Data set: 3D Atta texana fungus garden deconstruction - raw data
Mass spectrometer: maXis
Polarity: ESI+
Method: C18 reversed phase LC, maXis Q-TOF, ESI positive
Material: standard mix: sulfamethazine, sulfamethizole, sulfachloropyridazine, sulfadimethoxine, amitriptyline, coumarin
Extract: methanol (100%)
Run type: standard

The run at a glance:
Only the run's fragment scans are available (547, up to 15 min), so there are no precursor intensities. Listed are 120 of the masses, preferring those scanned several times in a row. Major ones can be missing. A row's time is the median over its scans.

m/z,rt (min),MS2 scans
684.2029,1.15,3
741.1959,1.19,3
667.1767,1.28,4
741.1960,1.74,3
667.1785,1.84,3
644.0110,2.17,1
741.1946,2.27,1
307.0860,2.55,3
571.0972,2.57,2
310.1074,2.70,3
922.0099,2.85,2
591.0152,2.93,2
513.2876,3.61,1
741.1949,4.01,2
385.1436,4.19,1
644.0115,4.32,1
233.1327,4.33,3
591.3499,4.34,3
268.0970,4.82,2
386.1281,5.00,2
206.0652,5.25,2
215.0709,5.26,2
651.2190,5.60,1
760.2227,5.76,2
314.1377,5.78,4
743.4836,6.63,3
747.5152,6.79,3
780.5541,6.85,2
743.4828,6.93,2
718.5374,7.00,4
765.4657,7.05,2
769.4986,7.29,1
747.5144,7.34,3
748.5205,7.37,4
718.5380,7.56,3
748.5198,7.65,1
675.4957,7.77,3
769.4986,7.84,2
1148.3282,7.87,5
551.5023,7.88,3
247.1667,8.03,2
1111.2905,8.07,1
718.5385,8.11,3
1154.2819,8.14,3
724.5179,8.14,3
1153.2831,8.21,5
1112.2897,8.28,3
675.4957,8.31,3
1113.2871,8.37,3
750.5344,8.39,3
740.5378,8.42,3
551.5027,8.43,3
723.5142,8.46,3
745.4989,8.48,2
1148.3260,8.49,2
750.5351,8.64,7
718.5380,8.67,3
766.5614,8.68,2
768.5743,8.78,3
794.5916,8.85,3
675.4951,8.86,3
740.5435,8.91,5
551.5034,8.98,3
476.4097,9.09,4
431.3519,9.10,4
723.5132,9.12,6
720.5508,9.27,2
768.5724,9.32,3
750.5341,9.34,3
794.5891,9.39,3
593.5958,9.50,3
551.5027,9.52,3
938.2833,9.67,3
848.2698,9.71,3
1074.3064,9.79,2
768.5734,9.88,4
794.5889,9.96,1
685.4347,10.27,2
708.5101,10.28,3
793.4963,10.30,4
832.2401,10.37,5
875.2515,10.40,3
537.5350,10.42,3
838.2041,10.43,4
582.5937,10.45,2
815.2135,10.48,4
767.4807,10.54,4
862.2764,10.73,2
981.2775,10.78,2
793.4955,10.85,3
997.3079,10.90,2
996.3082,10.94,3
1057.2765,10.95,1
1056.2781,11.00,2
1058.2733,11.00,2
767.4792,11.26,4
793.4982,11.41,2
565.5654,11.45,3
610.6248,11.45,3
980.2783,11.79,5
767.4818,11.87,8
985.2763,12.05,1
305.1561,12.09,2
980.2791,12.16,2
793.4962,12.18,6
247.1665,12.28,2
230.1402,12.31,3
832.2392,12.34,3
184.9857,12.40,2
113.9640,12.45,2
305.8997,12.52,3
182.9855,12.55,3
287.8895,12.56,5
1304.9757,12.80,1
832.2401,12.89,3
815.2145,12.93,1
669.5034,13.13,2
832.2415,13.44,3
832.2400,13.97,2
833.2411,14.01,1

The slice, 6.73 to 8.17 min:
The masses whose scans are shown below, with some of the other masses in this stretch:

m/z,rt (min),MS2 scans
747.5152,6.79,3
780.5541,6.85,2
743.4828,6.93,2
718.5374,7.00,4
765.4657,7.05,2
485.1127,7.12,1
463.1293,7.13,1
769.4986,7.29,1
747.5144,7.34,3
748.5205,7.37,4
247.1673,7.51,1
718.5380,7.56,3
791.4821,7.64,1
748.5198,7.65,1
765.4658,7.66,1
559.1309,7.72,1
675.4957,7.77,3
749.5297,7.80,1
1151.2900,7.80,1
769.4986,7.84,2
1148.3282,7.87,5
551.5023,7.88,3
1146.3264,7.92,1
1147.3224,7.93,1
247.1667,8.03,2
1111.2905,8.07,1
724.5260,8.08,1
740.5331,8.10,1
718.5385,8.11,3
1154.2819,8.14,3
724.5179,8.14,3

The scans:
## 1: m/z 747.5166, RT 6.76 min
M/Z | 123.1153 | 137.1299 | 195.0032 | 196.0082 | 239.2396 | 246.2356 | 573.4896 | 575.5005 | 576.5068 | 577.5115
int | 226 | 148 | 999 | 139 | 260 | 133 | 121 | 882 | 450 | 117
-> The ion is C40H76O10P+. This scan alone may not settle the call.

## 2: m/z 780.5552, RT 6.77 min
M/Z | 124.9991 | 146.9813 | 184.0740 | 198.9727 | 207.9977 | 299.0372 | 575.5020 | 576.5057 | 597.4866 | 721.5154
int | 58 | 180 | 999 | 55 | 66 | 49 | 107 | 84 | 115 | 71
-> Ion formula probably C42H80NNaO8P+. Estimated probability 0.62. Class: Glycerophospholipids.
Assigned peaks: 207.9977 = C3H8NNaO6P+; 146.9813 = C2H5NaO4P+

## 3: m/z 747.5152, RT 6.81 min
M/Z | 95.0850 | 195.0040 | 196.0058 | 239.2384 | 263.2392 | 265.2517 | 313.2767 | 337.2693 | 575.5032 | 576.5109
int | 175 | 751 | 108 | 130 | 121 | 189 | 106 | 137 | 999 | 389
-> Ion formula probably C40H76O10P+.
Assigned peaks: 576.5109 = C37H68O4+•; 575.5032 = C37H67O4+ (loss of C3H9O6P); 265.2517 = C18H33O+; 95.0850 = C7H11+

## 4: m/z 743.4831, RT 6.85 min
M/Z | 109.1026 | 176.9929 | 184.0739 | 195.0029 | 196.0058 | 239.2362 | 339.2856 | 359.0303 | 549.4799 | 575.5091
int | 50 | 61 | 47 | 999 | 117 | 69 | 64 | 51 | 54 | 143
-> Likely formula C38H73O10P ([M+Na]+, ion C38H73NaO10P+). Estimated probability 0.85. Class: Glycerophospholipids.
Assigned peaks: 339.2856 = C19H40NaO3+; 239.2362 = C16H31O+; 195.0029 = C3H9NaO6P+; 176.9929 = C3H7NaO5P+

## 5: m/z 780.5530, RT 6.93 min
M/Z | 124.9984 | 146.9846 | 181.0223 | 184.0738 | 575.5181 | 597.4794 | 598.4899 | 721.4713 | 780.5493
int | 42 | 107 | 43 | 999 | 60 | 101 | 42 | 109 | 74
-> Ion formula probably C42H80NNaO8P+. Estimated probability 0.62. Class: Glycerophospholipids.
Assigned peaks: 780.5493 = precursor; 598.4899 = C33H70NNaO4P+ (loss of C9H10O4); 146.9846 = C4H4O4P+

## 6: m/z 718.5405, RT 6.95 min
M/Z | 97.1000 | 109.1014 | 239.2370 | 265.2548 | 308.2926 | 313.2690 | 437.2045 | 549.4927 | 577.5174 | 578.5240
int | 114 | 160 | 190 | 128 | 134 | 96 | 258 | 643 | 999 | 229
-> Lipid: PE 34:1 (C39H76NO8P, [M+H]+).
Assigned peaks: 578.5240 = C33H73NO4P+ (loss of C6H4O4); 577.5174 = C37H69O4+ (loss of C2H8NO4P); 549.4927 = C38H63NO+•; 239.2370 = C16H31O+; 109.1014 = C8H13+

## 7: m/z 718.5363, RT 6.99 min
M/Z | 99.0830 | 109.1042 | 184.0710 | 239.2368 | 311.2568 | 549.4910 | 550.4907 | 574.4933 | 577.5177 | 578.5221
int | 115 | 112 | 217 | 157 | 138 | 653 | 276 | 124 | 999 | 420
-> The ion is C39H77NO8P+. Estimated probability 1.00. Class: Glycerophospholipids.
Assigned peaks: 577.5177 = C37H69O4+ (loss of C2H8NO4P); 574.4933 = C33H69NO4P+ (loss of C6H8O4); 549.4910 = C38H63NO+•; 311.2568 = C19H35O3+; 239.2368 = C16H31O+

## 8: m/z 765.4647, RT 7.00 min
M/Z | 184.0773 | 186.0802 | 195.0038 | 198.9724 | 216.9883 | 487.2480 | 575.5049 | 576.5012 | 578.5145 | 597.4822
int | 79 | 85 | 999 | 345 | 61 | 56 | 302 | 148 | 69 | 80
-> Ion formula probably C40H71NaO10P+.

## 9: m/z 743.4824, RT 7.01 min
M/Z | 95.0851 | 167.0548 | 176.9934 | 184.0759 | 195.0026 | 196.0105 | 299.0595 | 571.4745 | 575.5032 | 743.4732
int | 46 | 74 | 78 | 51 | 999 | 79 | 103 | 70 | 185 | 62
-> Likely formula C38H73O10P ([M+Na]+, ion C38H73NaO10P+). Estimated probability 0.98. Class: Glycerophospholipids.
Assigned peaks: 571.4745 = C37H63O4+; 195.0026 = C3H9NaO6P+; 167.0548 = C5H11O6+; 95.0851 = C7H11+

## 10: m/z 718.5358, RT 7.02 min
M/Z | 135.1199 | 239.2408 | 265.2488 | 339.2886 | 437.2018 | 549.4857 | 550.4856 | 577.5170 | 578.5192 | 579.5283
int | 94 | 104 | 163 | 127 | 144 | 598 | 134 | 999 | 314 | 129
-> Fragments are those of a phosphatidylethanolamine. Mass fits PE 34:1, C39H76NO8P, as [M+H]+. Sum composition; the individual chains are not resolved.
Assigned peaks: 577.5170 = C37H69O4+ (loss of C2H8NO4P); 549.4857 = C35H65O4+ (loss of C4H12NO4P); 339.2886 = C21H39O3+

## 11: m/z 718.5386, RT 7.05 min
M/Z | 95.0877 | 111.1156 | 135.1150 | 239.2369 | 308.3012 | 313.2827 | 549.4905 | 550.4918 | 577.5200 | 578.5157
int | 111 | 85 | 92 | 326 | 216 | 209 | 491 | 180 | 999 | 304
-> Fragments are those of a phosphatidylethanolamine. Mass fits PE 34:1, C39H76NO8P, as [M+H]+.
Assigned peaks: 578.5157 = C36H68NO4+ (loss of C3H9O4P); 577.5200 = C37H69O4+ (loss of C2H8NO4P); 239.2369 = C16H31O+

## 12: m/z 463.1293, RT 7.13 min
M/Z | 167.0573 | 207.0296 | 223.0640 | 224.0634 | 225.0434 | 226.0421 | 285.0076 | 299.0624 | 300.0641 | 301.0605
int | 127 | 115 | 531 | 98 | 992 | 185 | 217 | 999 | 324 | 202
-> Reads as siloxane background ion. Estimated probability 0.92.

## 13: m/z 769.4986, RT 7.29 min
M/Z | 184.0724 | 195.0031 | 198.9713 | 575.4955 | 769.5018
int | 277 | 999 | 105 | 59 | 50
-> Likely formula C40H75O10P ([M+Na]+, ion C40H75NaO10P+). Estimated probability 0.84. Class: Glycerophospholipids.
Assigned peaks: 769.5018 = precursor; 195.0031 = C3H9NaO6P+

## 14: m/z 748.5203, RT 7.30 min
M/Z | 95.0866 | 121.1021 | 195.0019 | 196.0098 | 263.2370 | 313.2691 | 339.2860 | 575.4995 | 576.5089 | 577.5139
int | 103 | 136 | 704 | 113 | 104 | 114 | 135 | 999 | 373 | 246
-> The ion is C40H76O10P+. The selected precursor is its M+1 isotope peak.

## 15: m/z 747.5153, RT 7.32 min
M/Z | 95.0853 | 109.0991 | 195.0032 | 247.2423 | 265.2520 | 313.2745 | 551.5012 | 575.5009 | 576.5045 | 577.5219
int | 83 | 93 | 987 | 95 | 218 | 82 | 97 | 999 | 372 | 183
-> Appears at about the same time as scan 13, and together they fit one molecule, C40H75O10P, as [M+Na]+ there and [M+H]+ here. So this ion is probably C40H76O10P+.
Assigned peaks: 575.5009 = C37H67O4+ (loss of C3H9O6P); 551.5012 = C35H67O4+ (loss of C5H9O6P); 313.2745 = C19H37O3+; 265.2520 = C18H33O+; 247.2423 = C18H31+; 95.0853 = C7H11+

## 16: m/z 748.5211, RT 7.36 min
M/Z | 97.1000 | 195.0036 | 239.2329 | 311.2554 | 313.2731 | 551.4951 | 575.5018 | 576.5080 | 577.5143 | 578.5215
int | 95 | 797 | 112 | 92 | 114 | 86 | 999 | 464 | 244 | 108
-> Ion formula probably C40H76O10P+.

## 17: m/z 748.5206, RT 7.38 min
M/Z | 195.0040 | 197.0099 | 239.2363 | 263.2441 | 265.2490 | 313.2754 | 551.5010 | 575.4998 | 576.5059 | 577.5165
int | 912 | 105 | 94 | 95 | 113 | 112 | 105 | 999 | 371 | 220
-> Ion formula probably C40H76O10P+. The selected precursor is its M+1 isotope peak.

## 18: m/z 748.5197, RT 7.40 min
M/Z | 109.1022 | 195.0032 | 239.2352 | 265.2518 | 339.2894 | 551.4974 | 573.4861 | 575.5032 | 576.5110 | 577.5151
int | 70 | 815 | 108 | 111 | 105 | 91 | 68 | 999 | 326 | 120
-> Ion formula probably C40H76O10P+.

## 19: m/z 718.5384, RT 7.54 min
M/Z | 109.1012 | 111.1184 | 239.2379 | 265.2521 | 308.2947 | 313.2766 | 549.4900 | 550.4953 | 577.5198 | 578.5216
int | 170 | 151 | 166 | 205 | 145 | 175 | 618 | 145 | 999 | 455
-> [M+H]+ of PE 34:1, C39H76NO8P (rule-based lipid annotation).
Assigned peaks: 577.5198 = C37H69O4+ (loss of C2H8NO4P); 313.2766 = C22H35N+•; 308.2947 = C20H38NO+; 265.2521 = C18H33O+; 239.2379 = C16H31O+; 109.1012 = C8H13+

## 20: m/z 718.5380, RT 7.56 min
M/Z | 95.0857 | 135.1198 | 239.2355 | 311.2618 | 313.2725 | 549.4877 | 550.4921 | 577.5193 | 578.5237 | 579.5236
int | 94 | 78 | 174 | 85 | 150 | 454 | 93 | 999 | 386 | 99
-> PE 34:1, C39H76NO8P, [M+H]+; phosphatidylethanolamine by its class-specific fragments.
Assigned peaks: 577.5193 = C37H69O4+ (loss of C2H8NO4P); 549.4877 = C35H65O4+ (loss of C4H12NO4P); 313.2725 = C19H37O3+; 239.2355 = C16H31O+; 95.0857 = C7H11+

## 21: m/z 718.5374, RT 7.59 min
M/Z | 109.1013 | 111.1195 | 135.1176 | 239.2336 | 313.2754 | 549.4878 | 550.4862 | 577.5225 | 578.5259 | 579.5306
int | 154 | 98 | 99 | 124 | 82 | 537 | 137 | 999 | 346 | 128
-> The ion is C39H77NO8P+. This scan alone may not settle the call.

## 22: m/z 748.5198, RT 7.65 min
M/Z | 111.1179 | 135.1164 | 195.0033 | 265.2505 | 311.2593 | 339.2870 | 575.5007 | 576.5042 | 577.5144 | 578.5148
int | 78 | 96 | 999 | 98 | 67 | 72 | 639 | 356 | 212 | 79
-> The ion is C40H76O10P+. The selected precursor is its M+1 isotope peak.

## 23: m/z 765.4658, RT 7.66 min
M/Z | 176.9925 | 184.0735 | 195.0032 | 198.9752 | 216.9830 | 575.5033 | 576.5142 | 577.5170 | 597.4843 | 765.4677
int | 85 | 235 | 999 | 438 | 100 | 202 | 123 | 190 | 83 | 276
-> Likely formula C40H71O10P ([M+Na]+, ion C40H71NaO10P+). Estimated probability 0.76. Class: Glycerophospholipids.
Assigned peaks: 765.4677 = precursor; 195.0032 = C3H9NaO6P+; 176.9925 = C3H7NaO5P+

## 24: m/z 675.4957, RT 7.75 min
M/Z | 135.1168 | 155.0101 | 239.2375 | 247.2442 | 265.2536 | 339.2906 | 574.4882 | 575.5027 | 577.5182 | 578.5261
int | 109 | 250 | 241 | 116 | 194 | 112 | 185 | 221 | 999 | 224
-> Tentatively the lipid PA 34:1 (C37H71O8P, [M+H]+). This scan alone may not settle the call. Estimated probability 0.65.
Assigned peaks: 577.5182 = C37H69O4+ (loss of H3PO4); 575.5027 = C37H67O4+; 339.2906 = C21H39O3+; 265.2536 = C18H33O+; 239.2375 = C16H31O+; 155.0101 = C3H8O5P+; 135.1168 = C10H15+

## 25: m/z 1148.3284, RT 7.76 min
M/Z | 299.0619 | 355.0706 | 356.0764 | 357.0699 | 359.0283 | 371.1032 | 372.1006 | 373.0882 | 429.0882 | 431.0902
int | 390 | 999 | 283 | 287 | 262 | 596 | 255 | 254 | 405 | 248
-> Reads as siloxane background ion. Estimated probability 0.95.

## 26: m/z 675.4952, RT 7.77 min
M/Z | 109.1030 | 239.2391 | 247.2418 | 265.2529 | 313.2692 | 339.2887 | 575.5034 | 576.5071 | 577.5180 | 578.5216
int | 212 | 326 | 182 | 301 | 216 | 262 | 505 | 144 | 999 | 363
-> Likely formula C37H71O8P ([M+H]+, ion C37H72O8P+). Estimated probability 0.94. Class: Glycerophospholipids.
Assigned peaks: 577.5180 = C37H69O4+ (loss of H3PO4); 575.5034 = C37H67O4+; 339.2887 = C21H39O3+; 265.2529 = C18H33O+; 247.2418 = C18H31+

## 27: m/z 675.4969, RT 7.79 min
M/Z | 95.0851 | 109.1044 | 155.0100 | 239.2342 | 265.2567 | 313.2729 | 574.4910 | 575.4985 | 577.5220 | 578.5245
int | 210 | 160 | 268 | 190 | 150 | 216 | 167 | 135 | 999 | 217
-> The ion is C37H72O8P+. This scan alone may not settle the call.

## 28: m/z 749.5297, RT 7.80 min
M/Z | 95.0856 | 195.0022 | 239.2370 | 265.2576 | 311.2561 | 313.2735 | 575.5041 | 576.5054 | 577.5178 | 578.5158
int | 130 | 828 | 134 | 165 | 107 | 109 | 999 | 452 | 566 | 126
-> Ion formula probably C40H78O10P+. This scan alone may not settle the call. Estimated probability 0.77.
Assigned peaks: 577.5178 = C37H69O4+ (loss of C3H9O6P); 575.5041 = C37H67O4+; 313.2735 = C19H37O3+; 239.2370 = C16H31O+; 95.0856 = C7H11+

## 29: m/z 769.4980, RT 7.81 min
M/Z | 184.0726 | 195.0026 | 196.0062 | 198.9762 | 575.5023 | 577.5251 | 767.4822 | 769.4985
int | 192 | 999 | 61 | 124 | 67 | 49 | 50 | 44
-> Likely formula C40H75O10P ([M+Na]+, ion C40H75NaO10P+). Estimated probability 0.84. Class: Glycerophospholipids.
Assigned peaks: 769.4985 = precursor; 198.9762 = C5H5NaO5P+; 195.0026 = C3H9NaO6P+

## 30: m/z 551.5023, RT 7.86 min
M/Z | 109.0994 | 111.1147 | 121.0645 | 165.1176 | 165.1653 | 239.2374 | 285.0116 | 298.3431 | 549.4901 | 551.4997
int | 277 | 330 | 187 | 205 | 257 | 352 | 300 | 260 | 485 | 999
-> The ion is C35H67O4+.

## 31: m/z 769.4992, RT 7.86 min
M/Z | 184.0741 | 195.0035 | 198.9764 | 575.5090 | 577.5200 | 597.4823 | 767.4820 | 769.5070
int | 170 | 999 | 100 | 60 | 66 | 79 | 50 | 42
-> Likely formula C40H75O10P ([M+Na]+, ion C40H75NaO10P+). Estimated probability 0.85. Class: Glycerophospholipids.
Assigned peaks: 769.5070 = precursor; 577.5200 = C37H69O4+ (loss of C3H6NaO6P); 198.9764 = C5H5NaO5P+; 195.0035 = C3H9NaO6P+

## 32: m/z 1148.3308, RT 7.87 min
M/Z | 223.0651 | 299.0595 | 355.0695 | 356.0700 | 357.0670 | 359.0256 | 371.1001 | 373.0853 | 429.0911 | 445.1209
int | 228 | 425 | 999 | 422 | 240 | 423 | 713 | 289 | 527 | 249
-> Reads as siloxane background ion. Estimated probability 0.95.

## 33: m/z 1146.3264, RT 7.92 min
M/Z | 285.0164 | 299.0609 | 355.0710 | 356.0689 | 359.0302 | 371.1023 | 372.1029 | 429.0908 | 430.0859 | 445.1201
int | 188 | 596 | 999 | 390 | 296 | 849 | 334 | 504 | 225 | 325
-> Reads as siloxane background ion. Estimated probability 0.95.

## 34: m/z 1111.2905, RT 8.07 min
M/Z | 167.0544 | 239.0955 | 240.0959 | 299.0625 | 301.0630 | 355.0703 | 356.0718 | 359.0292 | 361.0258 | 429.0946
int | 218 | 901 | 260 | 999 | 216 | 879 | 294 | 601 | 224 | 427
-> Reads as siloxane background ion. Estimated probability 0.95.

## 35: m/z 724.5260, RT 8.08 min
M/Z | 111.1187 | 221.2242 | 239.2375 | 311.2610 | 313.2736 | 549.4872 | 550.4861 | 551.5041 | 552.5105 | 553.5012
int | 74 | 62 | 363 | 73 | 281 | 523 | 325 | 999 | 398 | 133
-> Tentatively the lipid PE 36:3 (C41H76NO8P, [M+H-H2O]+). Estimated probability 0.58.
Assigned peaks: 551.5041 = C35H67O4+ (loss of C6H8NO3P); 549.4872 = C35H65O4+ (loss of C6H10NO3P); 313.2736 = C19H37O3+; 239.2375 = C16H31O+

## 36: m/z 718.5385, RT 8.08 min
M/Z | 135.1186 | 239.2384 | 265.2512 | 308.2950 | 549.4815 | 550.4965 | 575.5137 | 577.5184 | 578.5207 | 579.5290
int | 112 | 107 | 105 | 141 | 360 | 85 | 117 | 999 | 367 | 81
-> Level 3: PE 34:1 | C39H76NO8P | [M+H]+.
Assigned peaks: 577.5184 = C37H69O4+ (loss of C2H8NO4P); 575.5137 = C34H72O4P+ (loss of C5H5NO4); 308.2950 = C20H38NO+; 265.2512 = C18H33O+

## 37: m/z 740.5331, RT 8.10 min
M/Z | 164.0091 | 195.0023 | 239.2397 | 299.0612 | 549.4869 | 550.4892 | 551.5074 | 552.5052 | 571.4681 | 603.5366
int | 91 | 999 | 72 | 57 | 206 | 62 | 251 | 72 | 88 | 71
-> Ion formula probably C38H77NO10P+. The selected precursor is its M+2 isotope peak.

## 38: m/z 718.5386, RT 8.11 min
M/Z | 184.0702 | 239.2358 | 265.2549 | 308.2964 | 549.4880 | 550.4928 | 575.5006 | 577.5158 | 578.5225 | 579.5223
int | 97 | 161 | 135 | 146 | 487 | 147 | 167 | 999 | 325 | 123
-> The ion is C39H77NO8P+. Estimated probability 0.99. Class: Glycerophospholipids.
Assigned peaks: 577.5158 = C37H69O4+ (loss of C2H8NO4P); 575.5006 = C37H67O4+; 549.4880 = C35H65O4+ (loss of C4H12NO4P); 239.2358 = C16H31O+

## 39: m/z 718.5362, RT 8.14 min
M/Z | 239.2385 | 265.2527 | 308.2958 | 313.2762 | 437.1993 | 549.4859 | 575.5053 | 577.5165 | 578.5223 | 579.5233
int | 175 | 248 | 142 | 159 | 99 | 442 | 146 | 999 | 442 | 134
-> The ion is C39H77NO8P+. Estimated probability 1.00. Class: Glycerophospholipids.
Assigned peaks: 577.5165 = C37H69O4+ (loss of C2H8NO4P); 575.5053 = C37H67O4+; 549.4859 = C35H65O4+ (loss of C4H12NO4P); 313.2762 = C22H35N+•; 308.2958 = C20H38NO+; 265.2527 = C18H33O+

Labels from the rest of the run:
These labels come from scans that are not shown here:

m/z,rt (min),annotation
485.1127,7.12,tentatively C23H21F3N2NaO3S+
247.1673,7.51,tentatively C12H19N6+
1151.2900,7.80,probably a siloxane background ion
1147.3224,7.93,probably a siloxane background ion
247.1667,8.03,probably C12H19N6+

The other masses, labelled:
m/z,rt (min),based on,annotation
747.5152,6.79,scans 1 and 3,probably C40H76O10P+
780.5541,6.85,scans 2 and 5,tentatively C42H80NNaO8P+
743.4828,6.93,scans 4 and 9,probably C38H73O10P [M+Na]+
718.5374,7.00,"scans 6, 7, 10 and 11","PE 34:1, C39H76NO8P [M+H]+"
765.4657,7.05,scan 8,tentatively C40H71NaO10P+
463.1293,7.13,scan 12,probably a siloxane background ion
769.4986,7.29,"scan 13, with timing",probably [M+Na]+ of the molecule that gives 747.5144 (C40H75O10P)
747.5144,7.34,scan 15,probably C40H75O10P [M+H]+
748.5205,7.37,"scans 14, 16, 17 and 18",perhaps an isotope peak of C40H76O10P+
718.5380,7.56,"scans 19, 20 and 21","PE 34:1, C39H76NO8P [M+H]+"
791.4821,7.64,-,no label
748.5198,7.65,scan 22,perhaps an isotope peak of C40H76O10P+
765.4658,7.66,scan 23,probably C40H71O10P [M+Na]+
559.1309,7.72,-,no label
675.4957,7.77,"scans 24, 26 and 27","tentatively PA 34:1, C37H71O8P [M+H]+"
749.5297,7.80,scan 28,tentatively C40H78O10P+
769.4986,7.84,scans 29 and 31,probably C40H75O10P [M+Na]+
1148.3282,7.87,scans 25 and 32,probably a siloxane background ion
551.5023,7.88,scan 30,probably C35H67O4+
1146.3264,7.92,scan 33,probably a siloxane background ion
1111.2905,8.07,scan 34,probably a siloxane background ion
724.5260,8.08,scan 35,"tentatively PE 36:3, C41H76NO8P [M+H-H2O]+"
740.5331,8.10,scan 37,perhaps an isotope peak of C38H77NO10P+
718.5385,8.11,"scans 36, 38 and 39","PE 34:1, C39H76NO8P [M+H]+"
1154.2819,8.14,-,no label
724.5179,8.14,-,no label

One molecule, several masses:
- At 7.34 min, 2 masses probably come from one molecule, C40H75O10P: 747.5144 [M+H]+ and 769.4986 [M+Na]+.